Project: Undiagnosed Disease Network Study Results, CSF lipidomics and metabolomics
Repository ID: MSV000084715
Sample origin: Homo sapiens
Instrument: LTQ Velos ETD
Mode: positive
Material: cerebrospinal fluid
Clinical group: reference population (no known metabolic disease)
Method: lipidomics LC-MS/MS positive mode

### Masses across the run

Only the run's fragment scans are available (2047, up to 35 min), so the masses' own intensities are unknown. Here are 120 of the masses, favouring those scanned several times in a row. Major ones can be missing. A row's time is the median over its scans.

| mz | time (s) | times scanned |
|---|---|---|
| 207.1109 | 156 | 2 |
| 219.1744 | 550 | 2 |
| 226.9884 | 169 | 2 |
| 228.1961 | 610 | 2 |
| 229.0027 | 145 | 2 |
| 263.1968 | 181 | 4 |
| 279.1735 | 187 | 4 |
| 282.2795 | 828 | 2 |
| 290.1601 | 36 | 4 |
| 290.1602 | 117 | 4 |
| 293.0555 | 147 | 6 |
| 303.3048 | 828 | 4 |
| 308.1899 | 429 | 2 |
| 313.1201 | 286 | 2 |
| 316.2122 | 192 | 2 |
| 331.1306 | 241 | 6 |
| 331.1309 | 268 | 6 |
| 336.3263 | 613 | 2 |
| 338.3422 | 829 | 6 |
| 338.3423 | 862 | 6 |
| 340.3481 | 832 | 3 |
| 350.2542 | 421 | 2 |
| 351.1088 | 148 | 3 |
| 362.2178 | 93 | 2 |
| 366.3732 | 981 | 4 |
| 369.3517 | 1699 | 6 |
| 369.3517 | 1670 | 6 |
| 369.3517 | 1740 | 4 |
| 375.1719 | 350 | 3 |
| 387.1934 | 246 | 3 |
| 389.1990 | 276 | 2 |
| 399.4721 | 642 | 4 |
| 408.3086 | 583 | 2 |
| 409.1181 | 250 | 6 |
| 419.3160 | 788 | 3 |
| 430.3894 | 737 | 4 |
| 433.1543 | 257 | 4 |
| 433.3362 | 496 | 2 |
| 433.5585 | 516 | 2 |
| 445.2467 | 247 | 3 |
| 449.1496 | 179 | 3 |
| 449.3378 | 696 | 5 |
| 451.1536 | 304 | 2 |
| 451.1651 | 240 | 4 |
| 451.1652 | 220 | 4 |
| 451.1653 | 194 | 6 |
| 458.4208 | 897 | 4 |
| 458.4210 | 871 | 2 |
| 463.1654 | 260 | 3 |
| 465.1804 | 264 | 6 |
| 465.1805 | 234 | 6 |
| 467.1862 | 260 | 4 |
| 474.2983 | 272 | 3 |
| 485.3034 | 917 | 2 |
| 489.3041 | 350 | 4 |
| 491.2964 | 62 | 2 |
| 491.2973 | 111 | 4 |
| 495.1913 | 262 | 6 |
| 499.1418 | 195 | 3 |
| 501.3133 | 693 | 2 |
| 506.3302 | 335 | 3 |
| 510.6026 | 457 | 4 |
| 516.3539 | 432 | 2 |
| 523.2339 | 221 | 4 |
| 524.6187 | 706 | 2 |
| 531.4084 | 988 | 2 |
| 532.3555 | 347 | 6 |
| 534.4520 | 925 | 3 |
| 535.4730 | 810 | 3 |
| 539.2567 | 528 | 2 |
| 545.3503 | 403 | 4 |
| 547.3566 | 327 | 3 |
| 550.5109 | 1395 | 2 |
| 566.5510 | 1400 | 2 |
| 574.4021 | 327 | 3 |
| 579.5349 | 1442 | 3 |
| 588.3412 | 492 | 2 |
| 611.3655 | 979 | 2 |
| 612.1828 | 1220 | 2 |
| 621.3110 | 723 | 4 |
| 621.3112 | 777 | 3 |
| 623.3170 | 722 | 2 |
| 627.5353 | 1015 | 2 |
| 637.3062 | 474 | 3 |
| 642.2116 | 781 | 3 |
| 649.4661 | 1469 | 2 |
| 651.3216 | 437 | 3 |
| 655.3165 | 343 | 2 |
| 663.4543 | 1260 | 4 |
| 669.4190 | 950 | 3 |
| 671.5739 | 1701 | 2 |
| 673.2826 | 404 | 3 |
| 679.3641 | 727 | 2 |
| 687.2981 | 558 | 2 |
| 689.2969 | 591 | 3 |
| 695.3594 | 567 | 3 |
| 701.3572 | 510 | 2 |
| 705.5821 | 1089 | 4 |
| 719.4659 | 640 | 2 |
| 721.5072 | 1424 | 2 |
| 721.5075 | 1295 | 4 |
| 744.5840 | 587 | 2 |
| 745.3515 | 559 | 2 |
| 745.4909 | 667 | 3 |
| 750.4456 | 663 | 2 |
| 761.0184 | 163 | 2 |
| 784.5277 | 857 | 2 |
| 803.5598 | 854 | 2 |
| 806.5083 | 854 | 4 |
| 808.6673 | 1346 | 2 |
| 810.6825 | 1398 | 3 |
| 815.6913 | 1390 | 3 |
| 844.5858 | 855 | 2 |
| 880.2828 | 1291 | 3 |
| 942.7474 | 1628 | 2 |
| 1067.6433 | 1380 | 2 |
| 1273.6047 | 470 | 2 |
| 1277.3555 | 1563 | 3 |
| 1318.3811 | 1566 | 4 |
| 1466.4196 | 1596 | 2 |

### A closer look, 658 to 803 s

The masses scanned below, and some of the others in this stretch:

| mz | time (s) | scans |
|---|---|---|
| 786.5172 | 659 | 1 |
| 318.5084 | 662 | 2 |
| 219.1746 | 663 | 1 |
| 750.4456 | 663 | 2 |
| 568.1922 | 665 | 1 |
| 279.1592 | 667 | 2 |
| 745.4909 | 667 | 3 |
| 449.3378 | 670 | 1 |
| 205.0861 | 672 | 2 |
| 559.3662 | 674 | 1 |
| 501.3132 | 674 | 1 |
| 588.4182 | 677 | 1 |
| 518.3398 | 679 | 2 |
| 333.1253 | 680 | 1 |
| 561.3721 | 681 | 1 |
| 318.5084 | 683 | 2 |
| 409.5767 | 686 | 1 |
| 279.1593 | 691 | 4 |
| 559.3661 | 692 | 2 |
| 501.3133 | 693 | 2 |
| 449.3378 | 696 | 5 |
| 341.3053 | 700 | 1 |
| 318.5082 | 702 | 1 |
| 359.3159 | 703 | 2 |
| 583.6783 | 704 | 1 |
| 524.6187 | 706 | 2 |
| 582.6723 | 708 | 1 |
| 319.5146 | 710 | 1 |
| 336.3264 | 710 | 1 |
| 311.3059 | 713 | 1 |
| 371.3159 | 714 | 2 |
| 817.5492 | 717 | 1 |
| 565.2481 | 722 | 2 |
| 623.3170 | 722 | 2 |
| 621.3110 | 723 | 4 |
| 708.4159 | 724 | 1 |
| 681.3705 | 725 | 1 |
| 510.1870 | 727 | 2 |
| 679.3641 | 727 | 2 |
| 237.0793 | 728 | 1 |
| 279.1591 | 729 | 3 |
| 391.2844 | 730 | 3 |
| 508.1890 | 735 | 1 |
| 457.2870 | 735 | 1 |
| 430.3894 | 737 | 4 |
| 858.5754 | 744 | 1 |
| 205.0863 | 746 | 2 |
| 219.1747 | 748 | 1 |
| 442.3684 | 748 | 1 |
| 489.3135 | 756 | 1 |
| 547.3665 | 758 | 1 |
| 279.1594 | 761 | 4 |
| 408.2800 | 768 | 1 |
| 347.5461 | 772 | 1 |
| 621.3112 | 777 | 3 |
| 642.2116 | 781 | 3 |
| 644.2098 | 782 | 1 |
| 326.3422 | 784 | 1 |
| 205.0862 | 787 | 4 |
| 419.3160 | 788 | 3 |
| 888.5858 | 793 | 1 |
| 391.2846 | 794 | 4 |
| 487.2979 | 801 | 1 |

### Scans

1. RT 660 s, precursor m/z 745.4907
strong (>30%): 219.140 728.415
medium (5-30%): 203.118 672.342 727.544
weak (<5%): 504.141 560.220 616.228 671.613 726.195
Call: Best ion formula, uncertain: C44H65N4O6+. Another ion of the same compound would help confirm this.

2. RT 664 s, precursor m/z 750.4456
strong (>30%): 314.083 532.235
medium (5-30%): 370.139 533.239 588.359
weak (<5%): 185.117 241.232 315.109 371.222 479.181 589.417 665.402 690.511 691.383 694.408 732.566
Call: Likely formula C44H61N3O6 ([M+Na]+, ion C44H61N3NaO6+). This scan alone may not settle the call. Confidence 0.80.
Possible structures for C44H61N3O6 [M+Na]+ (probability):
  CC(C)(C)c1cc(Cn2c(=O)n(Cc3cc(C(C)(C)C)c(O)c(C(C)(C)C)c3)c(=O)n(Cc3cc(C(C)(C)C)c(O)c(C(C)(C)C)c3)c2=O)ccc1O: 0.17
  none of these: 0.83

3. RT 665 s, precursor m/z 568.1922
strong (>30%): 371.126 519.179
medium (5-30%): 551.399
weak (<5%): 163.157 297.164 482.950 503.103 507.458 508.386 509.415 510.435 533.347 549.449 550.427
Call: Reads as siloxane background ion. This scan alone may not settle the call. Confidence 0.93.

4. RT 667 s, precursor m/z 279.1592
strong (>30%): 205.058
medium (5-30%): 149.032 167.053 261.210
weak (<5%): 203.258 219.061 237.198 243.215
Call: Best ion formula, uncertain: C16H23O4+. This scan alone may not settle the call. Some main peaks are unassigned, so the spectrum may be mixed.

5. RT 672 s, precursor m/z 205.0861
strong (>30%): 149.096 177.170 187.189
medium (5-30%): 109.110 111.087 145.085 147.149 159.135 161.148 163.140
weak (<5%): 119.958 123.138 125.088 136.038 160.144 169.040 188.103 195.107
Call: Best ion formula, uncertain: C12H13O3+. Some main peaks are unassigned, so the spectrum may be mixed.

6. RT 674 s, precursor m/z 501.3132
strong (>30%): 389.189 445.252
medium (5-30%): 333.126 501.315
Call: Likely formula C30H45O4P ([M+H]+, ion C30H46O4P+). Confidence 0.78.
Peak formulas, by exact mass:
  m/z 501.315 C30H46O4P+ precursor
  m/z 445.252 C26H38O4P+
  m/z 389.189 C22H30O4P+
  m/z 333.126 C18H22O4P+
Possible structures for C30H45O4P [M+H]+ (probability):
  CC1c2cc(C(C)(C)C)cc(C(C)(C)C)c2OP(=O)(O)Oc2c1cc(C(C)(C)C)cc2C(C)(C)C: 0.22
  Cc1c(C(C)(C)C)cc(C(C)(C)C)c2c1-c1c(C)c(C(C)(C)C)cc(C(C)(C)C)c1OP(=O)(O)O2: 0.06
  CC(C)(C)c1cc2c(c(C(C)(C)C)c1)OP(=O)(O)Oc1c(cc(C(C)(C)C)cc1C(C)(C)C)CC2: 0.04
  none of these: 0.68

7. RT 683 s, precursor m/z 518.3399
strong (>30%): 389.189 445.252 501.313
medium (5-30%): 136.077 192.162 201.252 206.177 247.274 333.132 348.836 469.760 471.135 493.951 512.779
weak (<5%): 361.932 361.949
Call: Elutes with scan 6, and the two masses fit one molecule, C30H45O4P, as [M+H]+ there and [M+NH4]+ here. The ion is then C30H49NO4P+.
Peak formulas, by exact mass:
  m/z 501.313 C30H46O4P+
  m/z 445.252 C26H38O4P+
  m/z 389.189 C22H30O4P+

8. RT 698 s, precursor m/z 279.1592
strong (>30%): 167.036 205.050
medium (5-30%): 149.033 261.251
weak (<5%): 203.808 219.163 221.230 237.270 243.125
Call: The ion is C16H23O4+. This scan alone may not settle the call. Some main peaks are unassigned, so the spectrum may be mixed.

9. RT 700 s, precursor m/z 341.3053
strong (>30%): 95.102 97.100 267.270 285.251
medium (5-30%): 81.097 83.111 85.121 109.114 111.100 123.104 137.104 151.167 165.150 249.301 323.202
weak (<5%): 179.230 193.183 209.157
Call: Best ion formula, uncertain: C21H41O3+.

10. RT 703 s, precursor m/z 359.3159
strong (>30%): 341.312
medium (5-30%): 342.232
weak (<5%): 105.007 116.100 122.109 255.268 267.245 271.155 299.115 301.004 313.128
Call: Best ion formula, uncertain: C21H43O4+. Some main peaks are unassigned, so the spectrum may be mixed.

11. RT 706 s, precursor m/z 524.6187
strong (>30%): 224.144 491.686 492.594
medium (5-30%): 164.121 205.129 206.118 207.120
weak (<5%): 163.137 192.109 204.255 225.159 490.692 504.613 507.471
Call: Reads as inorganic or metal-containing ion. This scan alone may not settle the call. Confidence 0.78.

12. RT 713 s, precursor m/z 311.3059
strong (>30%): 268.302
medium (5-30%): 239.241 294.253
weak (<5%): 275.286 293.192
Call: Best ion formula, uncertain: C19H39N2O+. This scan alone may not settle the call.

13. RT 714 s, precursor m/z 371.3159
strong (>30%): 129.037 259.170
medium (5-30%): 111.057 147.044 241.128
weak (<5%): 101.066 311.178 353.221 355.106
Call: The ion is C22H43O4+. This scan alone may not settle the call. Some main peaks are unassigned, so the spectrum may be mixed.

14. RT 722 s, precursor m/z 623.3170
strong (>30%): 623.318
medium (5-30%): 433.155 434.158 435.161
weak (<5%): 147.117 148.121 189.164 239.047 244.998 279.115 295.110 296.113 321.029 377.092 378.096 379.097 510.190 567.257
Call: Best ion formula, uncertain: C33H51O7P2+. The selected precursor is its M+2 isotope peak.

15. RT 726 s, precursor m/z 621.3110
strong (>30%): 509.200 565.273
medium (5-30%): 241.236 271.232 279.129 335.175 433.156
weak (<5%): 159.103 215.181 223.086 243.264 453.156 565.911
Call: The ion is C33H51O7P2+. This scan alone may not settle the call. Some main peaks are unassigned, so the spectrum may be mixed.

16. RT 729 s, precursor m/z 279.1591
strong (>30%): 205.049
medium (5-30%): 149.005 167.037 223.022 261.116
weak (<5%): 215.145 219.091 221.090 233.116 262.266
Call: The ion is C16H23O4+. This scan alone may not settle the call. Some main peaks are unassigned, so the spectrum may be mixed.

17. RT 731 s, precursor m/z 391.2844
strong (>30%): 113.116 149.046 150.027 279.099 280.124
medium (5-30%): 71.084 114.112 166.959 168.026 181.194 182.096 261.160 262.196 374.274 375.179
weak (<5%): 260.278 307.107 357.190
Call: Best ion formula, uncertain: C24H39O4+. This scan alone may not settle the call. Some main peaks are unassigned, so the spectrum may be mixed.

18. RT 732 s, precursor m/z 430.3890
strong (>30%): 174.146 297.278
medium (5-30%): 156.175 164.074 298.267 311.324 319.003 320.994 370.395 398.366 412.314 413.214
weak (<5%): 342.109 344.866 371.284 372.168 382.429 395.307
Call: Best ion formula, uncertain: C25H52NO4+.

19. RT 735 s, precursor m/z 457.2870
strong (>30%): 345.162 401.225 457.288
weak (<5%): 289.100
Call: Likely formula C28H41O3P ([M+H]+, ion C28H42O3P+). Confidence 0.71.
Peak formulas, by exact mass:
  m/z 457.288 C28H42O3P+ precursor
  m/z 401.225 C24H34O3P+
  m/z 345.162 C20H26O3P+
  m/z 289.100 C16H18O3P+
Possible structures for C28H41O3P [M+H]+ (probability):
  CC(C)(C)c1cc(C(C)(C)C)c2op(O)oc3c(C(C)(C)C)cc(C(C)(C)C)cc3c2c1: 0.27
  none of these: 0.73

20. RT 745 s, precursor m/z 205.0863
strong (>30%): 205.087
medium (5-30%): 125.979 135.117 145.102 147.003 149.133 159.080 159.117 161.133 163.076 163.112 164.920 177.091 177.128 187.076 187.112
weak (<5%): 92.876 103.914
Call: Best ion formula, uncertain: C12H13O3+. This scan alone may not settle the call.

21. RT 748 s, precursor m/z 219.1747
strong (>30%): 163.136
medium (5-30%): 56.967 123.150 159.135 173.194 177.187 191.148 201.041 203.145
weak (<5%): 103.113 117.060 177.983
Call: The ion is C15H23O+. This scan alone may not settle the call.

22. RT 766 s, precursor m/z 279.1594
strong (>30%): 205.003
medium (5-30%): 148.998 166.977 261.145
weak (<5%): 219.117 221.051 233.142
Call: The ion is C16H23O4+. This scan alone may not settle the call. Some main peaks are unassigned, so the spectrum may be mixed.

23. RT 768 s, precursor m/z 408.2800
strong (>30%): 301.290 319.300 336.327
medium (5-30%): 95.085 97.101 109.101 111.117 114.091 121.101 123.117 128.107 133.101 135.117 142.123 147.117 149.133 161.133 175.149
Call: By mass alone: 161.133 C12H17+, 149.133 C11H17+, 147.117 C11H15+, 142.123 C8H16NO+, 135.117 C10H15+, 133.101 C10H13+, 128.107 C7H14NO+, 123.117 C9H15+, 121.101 C9H13+, 114.091 C6H12NO+, 111.117 C8H15+, 109.101 C8H13+, 97.101 C7H13+, 95.085 C7H11+. No formula scored well. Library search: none.

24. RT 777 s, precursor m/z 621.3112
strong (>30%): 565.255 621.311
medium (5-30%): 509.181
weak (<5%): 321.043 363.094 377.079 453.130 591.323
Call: The ion is C33H51O7P2+. This scan alone may not settle the call.

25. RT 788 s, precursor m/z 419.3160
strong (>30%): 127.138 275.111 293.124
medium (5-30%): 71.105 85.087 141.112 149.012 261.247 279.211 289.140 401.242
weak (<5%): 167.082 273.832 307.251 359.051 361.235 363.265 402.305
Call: The ion is C26H43O4+. This scan alone may not settle the call. Some main peaks are unassigned, so the spectrum may be mixed.

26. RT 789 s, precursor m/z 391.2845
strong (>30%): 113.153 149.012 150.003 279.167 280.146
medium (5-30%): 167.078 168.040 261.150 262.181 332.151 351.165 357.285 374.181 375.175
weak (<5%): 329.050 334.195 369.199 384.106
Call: Best ion formula, uncertain: C24H39O4+. This scan alone may not settle the call. Some main peaks are unassigned, so the spectrum may be mixed.

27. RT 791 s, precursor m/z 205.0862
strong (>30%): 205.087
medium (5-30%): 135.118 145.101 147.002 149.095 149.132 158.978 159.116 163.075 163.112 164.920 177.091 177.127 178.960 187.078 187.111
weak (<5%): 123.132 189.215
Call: Best ion formula, uncertain: C12H13O3+. This scan alone may not settle the call.

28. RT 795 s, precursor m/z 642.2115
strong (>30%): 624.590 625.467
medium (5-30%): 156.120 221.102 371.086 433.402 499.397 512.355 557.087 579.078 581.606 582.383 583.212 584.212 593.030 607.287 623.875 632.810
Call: Reads as siloxane background ion. This scan alone may not settle the call. Confidence 0.93.

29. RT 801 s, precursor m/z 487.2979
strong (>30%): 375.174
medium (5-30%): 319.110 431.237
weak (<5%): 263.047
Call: The ion is C29H44O4P+.

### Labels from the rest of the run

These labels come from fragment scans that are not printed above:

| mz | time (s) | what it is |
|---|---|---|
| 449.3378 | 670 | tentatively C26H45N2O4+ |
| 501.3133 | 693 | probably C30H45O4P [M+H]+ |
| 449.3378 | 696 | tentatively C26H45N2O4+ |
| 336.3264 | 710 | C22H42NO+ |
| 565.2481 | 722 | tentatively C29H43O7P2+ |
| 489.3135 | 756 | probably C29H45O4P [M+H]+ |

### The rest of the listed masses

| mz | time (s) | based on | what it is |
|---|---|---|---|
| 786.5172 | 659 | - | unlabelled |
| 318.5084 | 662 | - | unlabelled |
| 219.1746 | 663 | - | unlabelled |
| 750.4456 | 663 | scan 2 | probably C44H61N3O6 [M+Na]+ |
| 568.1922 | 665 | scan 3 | probably a siloxane background ion |
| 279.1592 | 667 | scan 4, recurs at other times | tentatively C16H23O4+ (the spectrum may be mixed) (perhaps background, or a peak's tail) |
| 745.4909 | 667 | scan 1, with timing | probably [M+NH4]+ of the molecule that gives 750.4456 (C44H61N3O6) |
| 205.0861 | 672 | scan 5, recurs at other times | tentatively C12H13O3+ (the spectrum may be mixed) (perhaps background, or a peak's tail) |
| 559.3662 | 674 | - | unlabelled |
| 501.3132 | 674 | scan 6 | probably C30H45O4P [M+H]+ |
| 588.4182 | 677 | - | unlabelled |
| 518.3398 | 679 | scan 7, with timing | probably [M+NH4]+ of the molecule that gives 501.3132 (C30H45O4P) |
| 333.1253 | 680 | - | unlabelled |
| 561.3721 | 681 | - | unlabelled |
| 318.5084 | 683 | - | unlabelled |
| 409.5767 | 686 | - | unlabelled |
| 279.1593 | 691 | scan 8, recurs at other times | probably C16H23O4+ (the spectrum may be mixed) (perhaps background, or a peak's tail) |
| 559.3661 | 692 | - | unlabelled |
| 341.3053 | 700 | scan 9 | tentatively C21H41O3+ |
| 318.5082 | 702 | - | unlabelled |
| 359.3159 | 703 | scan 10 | tentatively C21H43O4+ (the spectrum may be mixed) |
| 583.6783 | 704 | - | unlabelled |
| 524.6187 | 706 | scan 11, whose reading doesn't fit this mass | unlabelled |
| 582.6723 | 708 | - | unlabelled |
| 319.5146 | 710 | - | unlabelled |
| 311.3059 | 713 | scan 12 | tentatively C19H39N2O+ |
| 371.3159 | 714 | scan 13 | probably C22H43O4+ (the spectrum may be mixed) |
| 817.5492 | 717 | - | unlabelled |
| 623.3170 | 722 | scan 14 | perhaps an isotope peak of C33H51O7P2+ |
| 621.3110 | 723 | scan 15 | probably C33H51O7P2+ (the spectrum may be mixed) |
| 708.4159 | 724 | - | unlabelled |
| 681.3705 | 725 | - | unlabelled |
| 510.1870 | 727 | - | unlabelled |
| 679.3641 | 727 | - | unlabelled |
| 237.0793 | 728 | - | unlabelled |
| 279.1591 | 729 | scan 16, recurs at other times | probably C16H23O4+ (the spectrum may be mixed) (perhaps background, or a peak's tail) |
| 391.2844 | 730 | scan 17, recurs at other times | tentatively C24H39O4+ (the spectrum may be mixed) (perhaps background, or a peak's tail) |
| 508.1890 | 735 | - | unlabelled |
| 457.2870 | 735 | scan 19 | probably C28H41O3P [M+H]+ |
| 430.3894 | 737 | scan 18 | tentatively C25H52NO4+ |
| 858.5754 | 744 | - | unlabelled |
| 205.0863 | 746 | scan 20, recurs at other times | tentatively C12H13O3+ (perhaps background, or a peak's tail) |
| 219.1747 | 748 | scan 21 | probably C15H23O+ |
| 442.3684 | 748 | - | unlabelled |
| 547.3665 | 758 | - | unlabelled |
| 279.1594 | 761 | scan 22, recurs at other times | probably C16H23O4+ (the spectrum may be mixed) (perhaps background, or a peak's tail) |
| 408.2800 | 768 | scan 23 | unlabelled |
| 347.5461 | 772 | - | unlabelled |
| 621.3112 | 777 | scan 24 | probably C33H51O7P2+ |
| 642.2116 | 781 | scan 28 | probably a siloxane background ion |
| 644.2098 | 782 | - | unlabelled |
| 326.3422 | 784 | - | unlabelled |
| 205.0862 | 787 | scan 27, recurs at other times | tentatively C12H13O3+ (perhaps background, or a peak's tail) |
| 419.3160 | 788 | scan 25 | probably C26H43O4+ (the spectrum may be mixed) |
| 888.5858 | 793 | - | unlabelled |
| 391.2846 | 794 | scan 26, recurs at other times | tentatively C24H39O4+ (the spectrum may be mixed) (perhaps background, or a peak's tail) |
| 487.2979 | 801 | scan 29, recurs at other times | probably C29H44O4P+ (perhaps background, or a peak's tail) |

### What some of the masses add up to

- At 663 s, 2 masses probably come from one molecule, C44H61N3O6: 750.4456 [M+Na]+ and 745.4909 [M+NH4]+.
- At 674 s, 2 masses probably come from one molecule, C30H45O4P: 501.3132 [M+H]+ and 518.3398 [M+NH4]+.